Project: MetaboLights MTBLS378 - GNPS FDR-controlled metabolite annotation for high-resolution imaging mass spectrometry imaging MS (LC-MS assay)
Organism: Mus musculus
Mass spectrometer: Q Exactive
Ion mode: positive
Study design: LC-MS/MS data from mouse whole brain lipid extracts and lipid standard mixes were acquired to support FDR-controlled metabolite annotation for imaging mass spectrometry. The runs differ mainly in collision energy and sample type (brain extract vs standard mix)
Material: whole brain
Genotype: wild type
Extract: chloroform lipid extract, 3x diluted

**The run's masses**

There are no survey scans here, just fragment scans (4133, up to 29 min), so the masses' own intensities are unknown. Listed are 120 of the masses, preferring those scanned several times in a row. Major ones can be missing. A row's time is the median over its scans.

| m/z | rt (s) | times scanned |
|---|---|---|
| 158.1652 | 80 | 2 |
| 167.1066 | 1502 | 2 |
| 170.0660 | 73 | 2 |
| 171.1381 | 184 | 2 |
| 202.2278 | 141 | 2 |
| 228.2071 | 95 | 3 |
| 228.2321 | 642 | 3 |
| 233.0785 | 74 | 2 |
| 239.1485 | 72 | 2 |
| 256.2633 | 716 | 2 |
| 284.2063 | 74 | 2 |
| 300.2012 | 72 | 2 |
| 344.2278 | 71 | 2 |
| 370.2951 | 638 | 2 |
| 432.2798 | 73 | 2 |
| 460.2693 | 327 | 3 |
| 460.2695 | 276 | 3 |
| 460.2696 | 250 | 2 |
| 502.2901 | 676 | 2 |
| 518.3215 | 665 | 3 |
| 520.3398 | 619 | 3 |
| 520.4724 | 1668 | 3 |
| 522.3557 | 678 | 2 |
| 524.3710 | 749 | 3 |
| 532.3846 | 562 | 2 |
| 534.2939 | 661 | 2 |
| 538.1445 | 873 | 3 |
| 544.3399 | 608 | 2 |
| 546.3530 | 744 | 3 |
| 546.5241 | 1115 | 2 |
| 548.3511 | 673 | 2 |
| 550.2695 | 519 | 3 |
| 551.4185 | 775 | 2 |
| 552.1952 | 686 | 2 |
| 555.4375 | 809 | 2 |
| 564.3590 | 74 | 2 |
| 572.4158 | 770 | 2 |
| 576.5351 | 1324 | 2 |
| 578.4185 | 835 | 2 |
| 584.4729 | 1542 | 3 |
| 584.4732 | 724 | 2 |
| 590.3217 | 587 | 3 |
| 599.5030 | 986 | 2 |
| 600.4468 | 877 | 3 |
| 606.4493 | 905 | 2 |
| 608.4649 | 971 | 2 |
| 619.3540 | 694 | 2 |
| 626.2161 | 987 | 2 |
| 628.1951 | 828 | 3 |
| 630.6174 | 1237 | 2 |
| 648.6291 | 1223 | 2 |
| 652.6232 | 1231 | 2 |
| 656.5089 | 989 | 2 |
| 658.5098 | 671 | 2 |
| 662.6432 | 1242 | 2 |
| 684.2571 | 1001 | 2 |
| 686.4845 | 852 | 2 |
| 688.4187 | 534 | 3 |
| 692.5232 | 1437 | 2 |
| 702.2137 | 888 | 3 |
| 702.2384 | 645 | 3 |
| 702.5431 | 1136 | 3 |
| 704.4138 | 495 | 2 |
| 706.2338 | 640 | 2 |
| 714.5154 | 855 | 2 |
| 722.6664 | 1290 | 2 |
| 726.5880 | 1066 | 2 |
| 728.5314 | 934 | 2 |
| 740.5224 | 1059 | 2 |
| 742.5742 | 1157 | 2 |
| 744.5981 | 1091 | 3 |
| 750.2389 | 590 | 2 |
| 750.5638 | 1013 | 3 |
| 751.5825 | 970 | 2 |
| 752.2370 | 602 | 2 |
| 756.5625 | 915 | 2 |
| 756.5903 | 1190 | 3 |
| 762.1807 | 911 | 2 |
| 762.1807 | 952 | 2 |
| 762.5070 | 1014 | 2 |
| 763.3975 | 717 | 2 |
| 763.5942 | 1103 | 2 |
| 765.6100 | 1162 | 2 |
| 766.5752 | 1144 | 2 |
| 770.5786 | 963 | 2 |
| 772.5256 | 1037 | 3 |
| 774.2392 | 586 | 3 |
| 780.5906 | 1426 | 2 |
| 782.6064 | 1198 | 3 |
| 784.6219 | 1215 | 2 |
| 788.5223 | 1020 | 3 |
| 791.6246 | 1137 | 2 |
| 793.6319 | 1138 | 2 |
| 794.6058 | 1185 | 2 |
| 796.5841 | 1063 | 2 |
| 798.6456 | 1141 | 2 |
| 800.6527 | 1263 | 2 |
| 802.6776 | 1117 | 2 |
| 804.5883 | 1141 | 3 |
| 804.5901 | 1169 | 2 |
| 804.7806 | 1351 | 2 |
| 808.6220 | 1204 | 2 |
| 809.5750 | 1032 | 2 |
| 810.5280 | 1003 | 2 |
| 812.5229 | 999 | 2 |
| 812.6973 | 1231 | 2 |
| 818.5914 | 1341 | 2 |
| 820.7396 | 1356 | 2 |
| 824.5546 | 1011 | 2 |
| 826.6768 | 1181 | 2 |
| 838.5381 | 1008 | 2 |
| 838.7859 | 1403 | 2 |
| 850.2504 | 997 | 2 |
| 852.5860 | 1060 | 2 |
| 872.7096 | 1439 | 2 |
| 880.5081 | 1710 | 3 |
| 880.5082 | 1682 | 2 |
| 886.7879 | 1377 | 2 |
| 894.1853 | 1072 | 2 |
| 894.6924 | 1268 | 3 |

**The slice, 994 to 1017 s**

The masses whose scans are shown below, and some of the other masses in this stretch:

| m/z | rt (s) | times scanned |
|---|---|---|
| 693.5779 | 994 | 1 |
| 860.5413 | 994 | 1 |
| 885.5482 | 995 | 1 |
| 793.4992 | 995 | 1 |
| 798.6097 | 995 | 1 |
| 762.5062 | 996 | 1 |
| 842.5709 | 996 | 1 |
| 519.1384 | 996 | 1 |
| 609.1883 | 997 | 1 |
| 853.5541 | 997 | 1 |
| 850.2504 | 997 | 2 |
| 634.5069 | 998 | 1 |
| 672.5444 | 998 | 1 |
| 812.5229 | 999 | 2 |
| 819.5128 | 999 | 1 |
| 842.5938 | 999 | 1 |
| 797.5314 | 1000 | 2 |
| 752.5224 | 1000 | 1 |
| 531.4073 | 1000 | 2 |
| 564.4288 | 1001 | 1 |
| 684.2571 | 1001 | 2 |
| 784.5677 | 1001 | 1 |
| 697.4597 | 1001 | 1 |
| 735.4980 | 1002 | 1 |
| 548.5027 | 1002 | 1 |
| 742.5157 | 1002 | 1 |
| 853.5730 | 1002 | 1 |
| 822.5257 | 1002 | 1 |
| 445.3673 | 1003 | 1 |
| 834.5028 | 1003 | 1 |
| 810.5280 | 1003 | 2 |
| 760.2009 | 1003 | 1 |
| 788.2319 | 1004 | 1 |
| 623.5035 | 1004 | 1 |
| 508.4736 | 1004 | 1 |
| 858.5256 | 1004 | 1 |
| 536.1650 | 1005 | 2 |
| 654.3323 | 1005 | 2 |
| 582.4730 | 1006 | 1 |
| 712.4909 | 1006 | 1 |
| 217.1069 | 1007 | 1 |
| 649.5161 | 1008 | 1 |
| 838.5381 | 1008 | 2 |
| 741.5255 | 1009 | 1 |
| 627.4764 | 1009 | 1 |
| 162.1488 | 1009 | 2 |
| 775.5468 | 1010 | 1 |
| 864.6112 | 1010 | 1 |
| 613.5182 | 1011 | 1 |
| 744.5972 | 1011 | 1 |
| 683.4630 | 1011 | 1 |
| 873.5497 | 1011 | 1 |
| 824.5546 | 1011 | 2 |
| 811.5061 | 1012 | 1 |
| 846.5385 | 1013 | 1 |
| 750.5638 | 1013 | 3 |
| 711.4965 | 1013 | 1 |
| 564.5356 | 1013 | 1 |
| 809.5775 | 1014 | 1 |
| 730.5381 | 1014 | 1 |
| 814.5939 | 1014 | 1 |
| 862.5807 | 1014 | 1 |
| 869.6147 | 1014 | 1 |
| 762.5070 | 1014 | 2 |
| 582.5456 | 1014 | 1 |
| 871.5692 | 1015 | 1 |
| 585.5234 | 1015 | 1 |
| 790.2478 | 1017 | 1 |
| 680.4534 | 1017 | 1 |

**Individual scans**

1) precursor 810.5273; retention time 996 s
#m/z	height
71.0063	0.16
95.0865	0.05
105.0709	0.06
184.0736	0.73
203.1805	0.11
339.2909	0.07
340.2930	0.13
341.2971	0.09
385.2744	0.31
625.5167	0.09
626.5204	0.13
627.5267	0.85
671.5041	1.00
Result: C44H77NO10P+; most likely C44H76NO10P as [M+H]+. No structure assigned. Confidence 0.96.
Annotated peaks:
  385.2744 C25H37O3+
  339.2909 C21H39O3+
  203.1805 C15H23+
  105.0709 C8H9+
  95.0865 C7H11+

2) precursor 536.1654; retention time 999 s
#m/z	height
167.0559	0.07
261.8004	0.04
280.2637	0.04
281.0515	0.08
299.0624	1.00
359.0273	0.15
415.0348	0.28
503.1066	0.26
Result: Reads as siloxane background ion. Confidence 0.95.

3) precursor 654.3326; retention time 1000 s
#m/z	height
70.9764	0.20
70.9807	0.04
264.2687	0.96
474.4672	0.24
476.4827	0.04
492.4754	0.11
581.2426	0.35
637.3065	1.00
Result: Tentative composition C33H54NO8P2+. A better scan would help confirm this. Confidence 0.76.
Annotated peaks:
  637.3065 C33H51O8P2+ loss of NH3
  581.2426 C29H43O8P2+ loss of C4H11N
  264.2687 C18H34N+

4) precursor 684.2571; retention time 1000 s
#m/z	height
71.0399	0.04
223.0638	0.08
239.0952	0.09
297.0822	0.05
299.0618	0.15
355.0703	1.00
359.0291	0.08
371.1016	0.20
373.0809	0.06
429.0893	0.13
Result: Reads as siloxane background ion. Confidence 0.95.

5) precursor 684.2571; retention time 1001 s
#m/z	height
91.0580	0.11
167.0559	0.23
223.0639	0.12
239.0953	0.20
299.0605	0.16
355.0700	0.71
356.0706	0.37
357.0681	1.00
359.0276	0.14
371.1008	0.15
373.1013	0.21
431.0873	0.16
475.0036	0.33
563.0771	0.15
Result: Reads as siloxane background ion. A better scan would help confirm this. Confidence 0.93.

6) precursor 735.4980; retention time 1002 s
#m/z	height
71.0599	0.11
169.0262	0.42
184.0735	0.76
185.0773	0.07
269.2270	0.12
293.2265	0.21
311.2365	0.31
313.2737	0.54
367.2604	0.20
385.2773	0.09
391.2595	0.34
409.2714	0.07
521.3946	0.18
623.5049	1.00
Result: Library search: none. Formula: undetermined. By mass alone: 71.0599 C3H7N2+.

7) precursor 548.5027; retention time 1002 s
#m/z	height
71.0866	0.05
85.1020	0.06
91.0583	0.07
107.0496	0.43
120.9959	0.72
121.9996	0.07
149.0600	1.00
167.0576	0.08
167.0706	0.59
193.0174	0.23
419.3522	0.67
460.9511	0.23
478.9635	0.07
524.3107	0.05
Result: [M+NH4]+ of C35H62O3; a weak lead is Irganox 1076, CCCCCCCCCCCCCCCCCCOC(=O)CCc1cc(C(C)(C)C)c(O)c(C(C)(C)C)c1 or something close to it. Confidence 0.62. Class: Fatty Acyls. A better scan would help confirm this.
Annotated peaks:
  419.3522 C27H47O3+ loss of C8H19N
  167.0706 C9H11O3+
  149.0600 C9H9O2+
  107.0496 C7H7O+
  85.1020 C6H13+

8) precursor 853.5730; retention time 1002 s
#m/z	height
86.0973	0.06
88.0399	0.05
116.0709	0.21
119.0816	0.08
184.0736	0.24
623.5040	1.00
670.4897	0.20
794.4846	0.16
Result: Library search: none. Formula: undetermined. By mass alone: 119.0816 C4H11N2O2+, 116.0709 C5H10NO2+.

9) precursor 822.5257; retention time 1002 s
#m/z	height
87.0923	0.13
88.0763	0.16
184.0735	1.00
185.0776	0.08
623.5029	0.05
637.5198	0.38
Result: Level 3: PS 39:6 | C45H76NO10P | [M+H]+.
Annotated peaks:
  88.0763 C4H10NO+

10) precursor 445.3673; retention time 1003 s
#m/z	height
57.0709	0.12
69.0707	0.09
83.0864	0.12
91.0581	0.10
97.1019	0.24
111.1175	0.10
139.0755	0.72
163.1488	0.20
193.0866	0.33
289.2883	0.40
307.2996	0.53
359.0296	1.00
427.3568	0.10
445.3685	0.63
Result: C29H49O3+; most likely C29H48O3 as [M+H]+. No structure assigned. Confidence 0.74.
Annotated peaks:
  445.3685 C29H49O3+ (precursor)
  427.3568 C29H47O2+ loss of H2O
  307.2996 C21H39O+ loss of C8H10O2
  289.2883 C21H37+ loss of C8H12O3
  193.0866 C11H13O3+
  163.1488 C12H19+
  139.0755 C8H11O2+
  111.1175 C8H15+
  97.1019 C7H13+
  83.0864 C6H11+
  69.0707 C5H9+
  57.0709 C4H9+
Possible structures for C29H48O3 [M+H]+ (probability):
  CCCCCCCCCCCCCCCCCCC=CC(=O)c1ccc(OC)c(OC)c1 (in silico): 0.10
  CC(=CC(=O)c1c(C)c(O)c(C)c(C)c1O)CCCC(C)CCCC(C)CCCC(C)C: 0.07
  other: 0.83

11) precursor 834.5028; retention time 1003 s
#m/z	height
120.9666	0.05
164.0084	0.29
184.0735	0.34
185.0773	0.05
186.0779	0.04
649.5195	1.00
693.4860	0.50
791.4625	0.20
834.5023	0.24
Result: Tentative composition C47H74NNaO8P+. This ion alone may not settle the call. Confidence 0.58.
Annotated peaks:
  834.5023 C47H74NNaO8P+ (precursor)
  791.4625 C45H69NaO8P+ loss of C2H5N
  164.0084 C2H8NNaO4P+

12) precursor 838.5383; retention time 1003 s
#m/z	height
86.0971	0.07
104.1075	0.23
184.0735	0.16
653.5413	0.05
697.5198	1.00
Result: The ion is C49H77NO8P+. Confidence 0.92. Class: Glycerophospholipids.
Annotated peaks:
  697.5198 C47H69O4+ loss of C2H8NO4P
  104.1075 C5H14NO+
  86.0971 C5H12N+

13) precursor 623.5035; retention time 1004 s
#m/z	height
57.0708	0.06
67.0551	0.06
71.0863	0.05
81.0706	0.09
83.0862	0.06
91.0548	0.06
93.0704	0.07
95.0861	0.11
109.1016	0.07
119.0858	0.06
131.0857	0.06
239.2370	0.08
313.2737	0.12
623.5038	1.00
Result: Tentative composition C41H67O4+. Confidence 0.69.
Annotated peaks:
  623.5038 C41H67O4+ (precursor)
  313.2737 C19H37O3+
  239.2370 C16H31O+
  131.0857 C10H11+
  119.0858 C9H11+
  109.1016 C8H13+
  95.0861 C7H11+
  93.0704 C7H9+
  91.0548 C7H7+
  83.0862 C6H11+
  81.0706 C6H9+
  71.0863 C5H11+
  67.0551 C5H7+
  57.0708 C4H9+

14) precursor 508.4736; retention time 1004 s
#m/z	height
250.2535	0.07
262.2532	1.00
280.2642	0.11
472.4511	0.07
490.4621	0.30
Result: A weak lead: Cer 32:2;O2, C32H61NO3, [M+H]+. Confidence 0.66.
Annotated peaks:
  490.4621 C32H60NO2+ loss of H2O
  472.4511 C32H58NO+ loss of 2 H2O
  280.2642 C18H34NO+
  262.2532 C18H32N+
  250.2535 C17H32N+

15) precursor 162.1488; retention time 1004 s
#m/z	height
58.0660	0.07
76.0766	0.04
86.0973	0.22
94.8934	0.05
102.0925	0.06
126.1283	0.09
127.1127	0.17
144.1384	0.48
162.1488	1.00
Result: Tentative composition C8H20NO2+. This spectrum alone may not be enough to confirm it. Confidence 0.84.
Annotated peaks:
  162.1488 C8H20NO2+ (precursor)
  144.1384 C8H18NO+ loss of H2O
  127.1127 C8H15O+ loss of H2O + NH3
  126.1283 C8H16N+ loss of 2 H2O
  86.0973 C5H12N+ loss of C3H8O2
  76.0766 C3H10NO+ loss of C5H10O
  58.0660 C3H8N+ loss of C5H12O2

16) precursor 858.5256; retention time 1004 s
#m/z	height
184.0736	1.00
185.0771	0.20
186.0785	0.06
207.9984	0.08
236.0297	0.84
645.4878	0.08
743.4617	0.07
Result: Tentative composition C46H78NNaO10P+. This ion alone may not settle the call. Confidence 0.73.
Annotated peaks:
  743.4617 C41H69NaO8P+ loss of C5H9NO2
  236.0297 C5H12NNaO6P+
  207.9984 C3H8NNaO6P+

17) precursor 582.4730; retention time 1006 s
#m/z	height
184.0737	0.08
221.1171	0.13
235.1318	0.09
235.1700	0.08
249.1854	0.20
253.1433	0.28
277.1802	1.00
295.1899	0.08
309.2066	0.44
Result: The ion is C34H64NO6+. Confidence 0.94.
Annotated peaks:
  309.2066 C18H29O4+
  295.1899 C17H27O4+
  277.1802 C17H25O3+
  253.1433 C14H21O4+
  249.1854 C16H25O2+
  235.1700 C15H23O2+
  221.1171 C13H17O3+

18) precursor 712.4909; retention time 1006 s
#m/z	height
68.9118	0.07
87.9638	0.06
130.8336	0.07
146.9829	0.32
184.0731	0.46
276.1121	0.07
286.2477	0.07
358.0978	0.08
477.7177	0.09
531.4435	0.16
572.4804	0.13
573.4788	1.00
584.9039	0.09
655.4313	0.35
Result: Tentative composition C39H71NO8P+.
Annotated peaks:
  655.4313 C36H64O8P+ loss of C3H7N
  572.4804 C33H67NO4P+ loss of C6H4O4

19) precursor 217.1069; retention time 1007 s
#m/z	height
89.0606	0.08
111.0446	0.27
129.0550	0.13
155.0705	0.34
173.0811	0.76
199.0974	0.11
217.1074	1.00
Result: Tentatively Lactone G (AA-DEG), O=C1CCCCC(=O)OCCOCCO1 (C10H16O5, [M+H]+). A better scan would help confirm this. Confidence 0.58.
Annotated peaks:
  217.1074 C10H17O5+ (precursor)
  199.0974 C10H15O4+ loss of H2O
  173.0811 C8H13O4+ loss of C2H4O
  155.0705 C8H11O3+ loss of C2H6O2
  129.0550 C6H9O3+ loss of C4H8O2
  111.0446 C6H7O2+ loss of C4H10O3
  89.0606 C4H9O2+ loss of C6H8O3
Possible structures for C10H16O5 [M+H]+ (probability):
  Lactone G (AA-DEG), O=C1CCCCC(=O)OCCOCCO1: 0.58
  other: 0.42

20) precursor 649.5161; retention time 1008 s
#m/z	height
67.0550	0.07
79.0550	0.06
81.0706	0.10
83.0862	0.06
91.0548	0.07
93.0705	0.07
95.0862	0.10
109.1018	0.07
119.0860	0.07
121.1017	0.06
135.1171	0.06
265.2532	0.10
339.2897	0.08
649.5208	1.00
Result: C43H69O4+; most likely C43H70O5 as [M+H-H2O]+. No structure assigned. Confidence 0.87. Class: Glycerolipids.
Annotated peaks:
  649.5208 C43H69O4+ (precursor)
  339.2897 C21H39O3+
  265.2532 C18H33O+
  135.1171 C10H15+
  121.1017 C9H13+
  119.0860 C9H11+
  109.1018 C8H13+
  95.0862 C7H11+
  93.0705 C7H9+
  91.0548 C7H7+
  83.0862 C6H11+
  81.0706 C6H9+
  79.0550 C6H7+
  67.0550 C5H7+

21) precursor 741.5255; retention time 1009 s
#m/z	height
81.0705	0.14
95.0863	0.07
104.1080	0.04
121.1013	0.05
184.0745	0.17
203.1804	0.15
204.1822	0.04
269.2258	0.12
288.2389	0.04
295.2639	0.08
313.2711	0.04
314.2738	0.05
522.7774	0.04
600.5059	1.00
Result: Tentative composition C41H75NO8P+. What was isolated is the M+1 isotope of that ion. Confidence 0.70.

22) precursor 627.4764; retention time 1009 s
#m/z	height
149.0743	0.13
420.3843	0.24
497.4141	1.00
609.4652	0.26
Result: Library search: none. Formula candidates: C35H67N2O5S+ 0.18. Mass differences fit H2O to 609.4652.

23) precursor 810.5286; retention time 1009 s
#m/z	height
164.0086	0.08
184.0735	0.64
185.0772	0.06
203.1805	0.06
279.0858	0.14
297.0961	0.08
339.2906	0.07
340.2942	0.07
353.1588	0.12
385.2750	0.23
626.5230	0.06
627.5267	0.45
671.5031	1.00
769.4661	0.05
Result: C44H77NO10P+; most likely C44H76NO10P as [M+H]+. No structure assigned. Confidence 0.94.
Annotated peaks:
  671.5031 C38H72O7P+ loss of C6H5NO3
  385.2750 C25H37O3+
  353.1588 C18H25O7+
  339.2906 C21H39O3+
  297.0961 C14H17O7+
  279.0858 C14H15O6+
  203.1805 C15H23+

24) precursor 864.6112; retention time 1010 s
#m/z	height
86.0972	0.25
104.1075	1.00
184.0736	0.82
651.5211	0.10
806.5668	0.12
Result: Tentative composition C49H87NO9P+.
Annotated peaks:
  806.5668 C46H81NO8P+ loss of C3H6O
  104.1075 C5H14NO+
  86.0972 C5H12N+

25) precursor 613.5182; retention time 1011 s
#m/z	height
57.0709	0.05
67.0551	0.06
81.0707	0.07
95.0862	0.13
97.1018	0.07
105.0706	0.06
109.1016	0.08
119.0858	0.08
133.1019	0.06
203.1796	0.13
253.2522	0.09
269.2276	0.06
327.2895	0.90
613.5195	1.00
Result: Tentative composition C40H69O4+.
Annotated peaks:
  613.5195 C40H69O4+ (precursor)
  327.2895 C20H39O3+
  269.2276 C20H29+
  253.2522 C17H33O+
  203.1796 C15H23+
  133.1019 C10H13+
  119.0858 C9H11+
  109.1016 C8H13+
  105.0706 C8H9+
  97.1018 C7H13+
  95.0862 C7H11+
  81.0707 C6H9+
  67.0551 C5H7+
  57.0709 C4H9+

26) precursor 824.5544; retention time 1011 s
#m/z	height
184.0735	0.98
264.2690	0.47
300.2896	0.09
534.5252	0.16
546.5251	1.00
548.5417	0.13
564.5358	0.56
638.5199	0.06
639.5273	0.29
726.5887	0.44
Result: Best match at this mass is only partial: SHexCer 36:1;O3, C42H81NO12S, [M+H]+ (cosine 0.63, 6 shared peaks). Formula: undetermined.

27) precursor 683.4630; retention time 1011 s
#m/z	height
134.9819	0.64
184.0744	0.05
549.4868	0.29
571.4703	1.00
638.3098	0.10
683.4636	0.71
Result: C36H69NaO8P+; most likely C36H69O8P as [M+Na]+. No structure assigned. Confidence 0.96. Class: Glycerophospholipids.
Annotated peaks:
  683.4636 C36H69NaO8P+ (precursor)
  571.4703 C35H64NaO4+ loss of CH5O4P
  134.9819 CH5NaO4P+
Possible structures for C36H69O8P [M+Na]+ (probability):
  CCCCCCCCC=CCCCCCCCC(=O)OC(COC(=O)CCCCCCCCCCCCC)COP(=O)(O)OC: 0.12
  CCCCCCC=CCCCCCCCC(=O)OC(COC(=O)CCCCCCCCCCCCCCC)COP(=O)(O)OC: 0.09
  CCCCCCCCC=CCCCCCCCCCC(=O)OC(COC(=O)CCCCCCCCCCC)COP(=O)(O)OC: 0.08
  CCCCCCCCCC=CCCCCCCCC(=O)OC(COC(=O)CCCCCCCCCCCC)COP(=O)(O)OC: 0.07
  other: 0.64

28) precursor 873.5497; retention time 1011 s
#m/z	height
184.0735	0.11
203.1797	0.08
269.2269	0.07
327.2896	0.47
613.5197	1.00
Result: Lipid PI 37:4 (C46H81O13P, [M+H]+); chains and positions are not fixed. Confidence 0.97.
Annotated peaks:
  613.5197 C40H69O4+
  327.2896 C20H39O3+
  269.2269 C20H29+
  203.1797 C15H23+

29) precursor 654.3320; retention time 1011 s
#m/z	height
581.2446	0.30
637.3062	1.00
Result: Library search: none. Formula: undetermined. Mass differences fit NH3 to 637.3062.

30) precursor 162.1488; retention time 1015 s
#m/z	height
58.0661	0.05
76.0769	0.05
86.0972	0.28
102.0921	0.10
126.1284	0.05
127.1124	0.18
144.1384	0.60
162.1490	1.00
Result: The ion is C8H20NO2+. Confidence 0.99.
Annotated peaks:
  162.1490 C8H20NO2+ (precursor)
  144.1384 C8H18NO+ loss of H2O
  127.1124 C8H15O+ loss of H2O + NH3
  126.1284 C8H16N+ loss of 2 H2O
  102.0921 C5H12NO+ loss of C3H8O
  86.0972 C5H12N+ loss of C3H8O2
  58.0661 C3H8N+ loss of C5H12O2

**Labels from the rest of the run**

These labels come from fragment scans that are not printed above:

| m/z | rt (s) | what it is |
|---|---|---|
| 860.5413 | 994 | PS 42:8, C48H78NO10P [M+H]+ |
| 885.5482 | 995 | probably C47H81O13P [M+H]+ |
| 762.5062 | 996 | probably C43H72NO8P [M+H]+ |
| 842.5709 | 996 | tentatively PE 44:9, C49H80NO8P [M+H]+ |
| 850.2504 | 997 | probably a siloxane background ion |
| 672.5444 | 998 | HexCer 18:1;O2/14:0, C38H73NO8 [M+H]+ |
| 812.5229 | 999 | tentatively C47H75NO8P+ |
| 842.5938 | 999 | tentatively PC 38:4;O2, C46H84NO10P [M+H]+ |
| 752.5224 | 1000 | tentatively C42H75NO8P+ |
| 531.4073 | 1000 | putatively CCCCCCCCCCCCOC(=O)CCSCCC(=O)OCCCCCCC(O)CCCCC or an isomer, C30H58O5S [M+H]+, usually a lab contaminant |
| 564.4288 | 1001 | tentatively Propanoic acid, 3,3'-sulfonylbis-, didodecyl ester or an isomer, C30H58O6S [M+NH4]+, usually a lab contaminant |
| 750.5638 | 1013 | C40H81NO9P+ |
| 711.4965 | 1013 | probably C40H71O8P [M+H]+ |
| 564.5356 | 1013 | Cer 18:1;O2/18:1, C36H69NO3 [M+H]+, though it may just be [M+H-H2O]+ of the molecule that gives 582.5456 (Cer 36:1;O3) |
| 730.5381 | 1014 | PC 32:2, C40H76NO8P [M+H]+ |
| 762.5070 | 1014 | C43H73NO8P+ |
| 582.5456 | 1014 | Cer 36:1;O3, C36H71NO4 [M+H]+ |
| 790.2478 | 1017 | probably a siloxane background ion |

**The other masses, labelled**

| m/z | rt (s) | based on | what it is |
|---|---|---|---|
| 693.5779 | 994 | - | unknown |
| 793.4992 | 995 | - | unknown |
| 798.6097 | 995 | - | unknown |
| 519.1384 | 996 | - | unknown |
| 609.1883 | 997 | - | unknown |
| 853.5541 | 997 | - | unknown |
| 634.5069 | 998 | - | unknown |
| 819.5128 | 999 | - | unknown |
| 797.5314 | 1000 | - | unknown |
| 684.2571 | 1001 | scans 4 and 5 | probably a siloxane background ion |
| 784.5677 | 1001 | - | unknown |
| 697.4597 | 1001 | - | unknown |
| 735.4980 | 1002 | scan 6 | unknown |
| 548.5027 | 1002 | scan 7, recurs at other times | tentatively Irganox 1076 or an isomer, C35H62O3 [M+NH4]+, usually a lab contaminant (perhaps background, or a peak's tail) |
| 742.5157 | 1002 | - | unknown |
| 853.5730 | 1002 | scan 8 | unknown |
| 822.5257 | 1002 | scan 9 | PS 39:6, C45H76NO10P [M+H]+ |
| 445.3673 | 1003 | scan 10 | probably C29H48O3 [M+H]+ |
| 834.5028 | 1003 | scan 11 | tentatively C47H74NNaO8P+ |
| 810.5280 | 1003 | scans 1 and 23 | probably C44H76NO10P [M+H]+ |
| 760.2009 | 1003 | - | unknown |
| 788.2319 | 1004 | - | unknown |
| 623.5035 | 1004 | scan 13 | tentatively C41H67O4+ |
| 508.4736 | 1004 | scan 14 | tentatively Cer 32:2;O2, C32H61NO3 [M+H]+ |
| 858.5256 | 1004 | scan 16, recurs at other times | tentatively C46H78NNaO10P+ (perhaps background, or a peak's tail) |
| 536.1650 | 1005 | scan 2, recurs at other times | probably a siloxane background ion (perhaps background, or a peak's tail) |
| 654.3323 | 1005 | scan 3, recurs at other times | tentatively C33H54NO8P2+ (perhaps background, or a peak's tail) |
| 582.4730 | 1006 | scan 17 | C34H64NO6+ |
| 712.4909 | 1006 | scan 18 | tentatively C39H71NO8P+ |
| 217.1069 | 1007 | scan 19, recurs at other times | tentatively Lactone G (AA-DEG), C10H16O5 [M+H]+, usually a lab contaminant (perhaps background, or a peak's tail) |
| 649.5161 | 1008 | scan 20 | probably C43H70O5 [M+H-H2O]+ |
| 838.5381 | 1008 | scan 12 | C49H77NO8P+ |
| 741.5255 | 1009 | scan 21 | perhaps an isotope peak of C41H75NO8P+ |
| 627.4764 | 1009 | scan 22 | unknown |
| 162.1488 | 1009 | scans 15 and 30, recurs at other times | tentatively C8H20NO2+ (perhaps background, or a peak's tail) |
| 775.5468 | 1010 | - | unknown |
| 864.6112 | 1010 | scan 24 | tentatively C49H87NO9P+ |
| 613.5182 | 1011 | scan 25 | tentatively C40H69O4+ |
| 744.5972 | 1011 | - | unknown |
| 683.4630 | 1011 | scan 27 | probably C36H69O8P [M+Na]+ |
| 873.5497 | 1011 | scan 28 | PI 37:4, C46H81O13P [M+H]+ |
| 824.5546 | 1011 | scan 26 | unknown |
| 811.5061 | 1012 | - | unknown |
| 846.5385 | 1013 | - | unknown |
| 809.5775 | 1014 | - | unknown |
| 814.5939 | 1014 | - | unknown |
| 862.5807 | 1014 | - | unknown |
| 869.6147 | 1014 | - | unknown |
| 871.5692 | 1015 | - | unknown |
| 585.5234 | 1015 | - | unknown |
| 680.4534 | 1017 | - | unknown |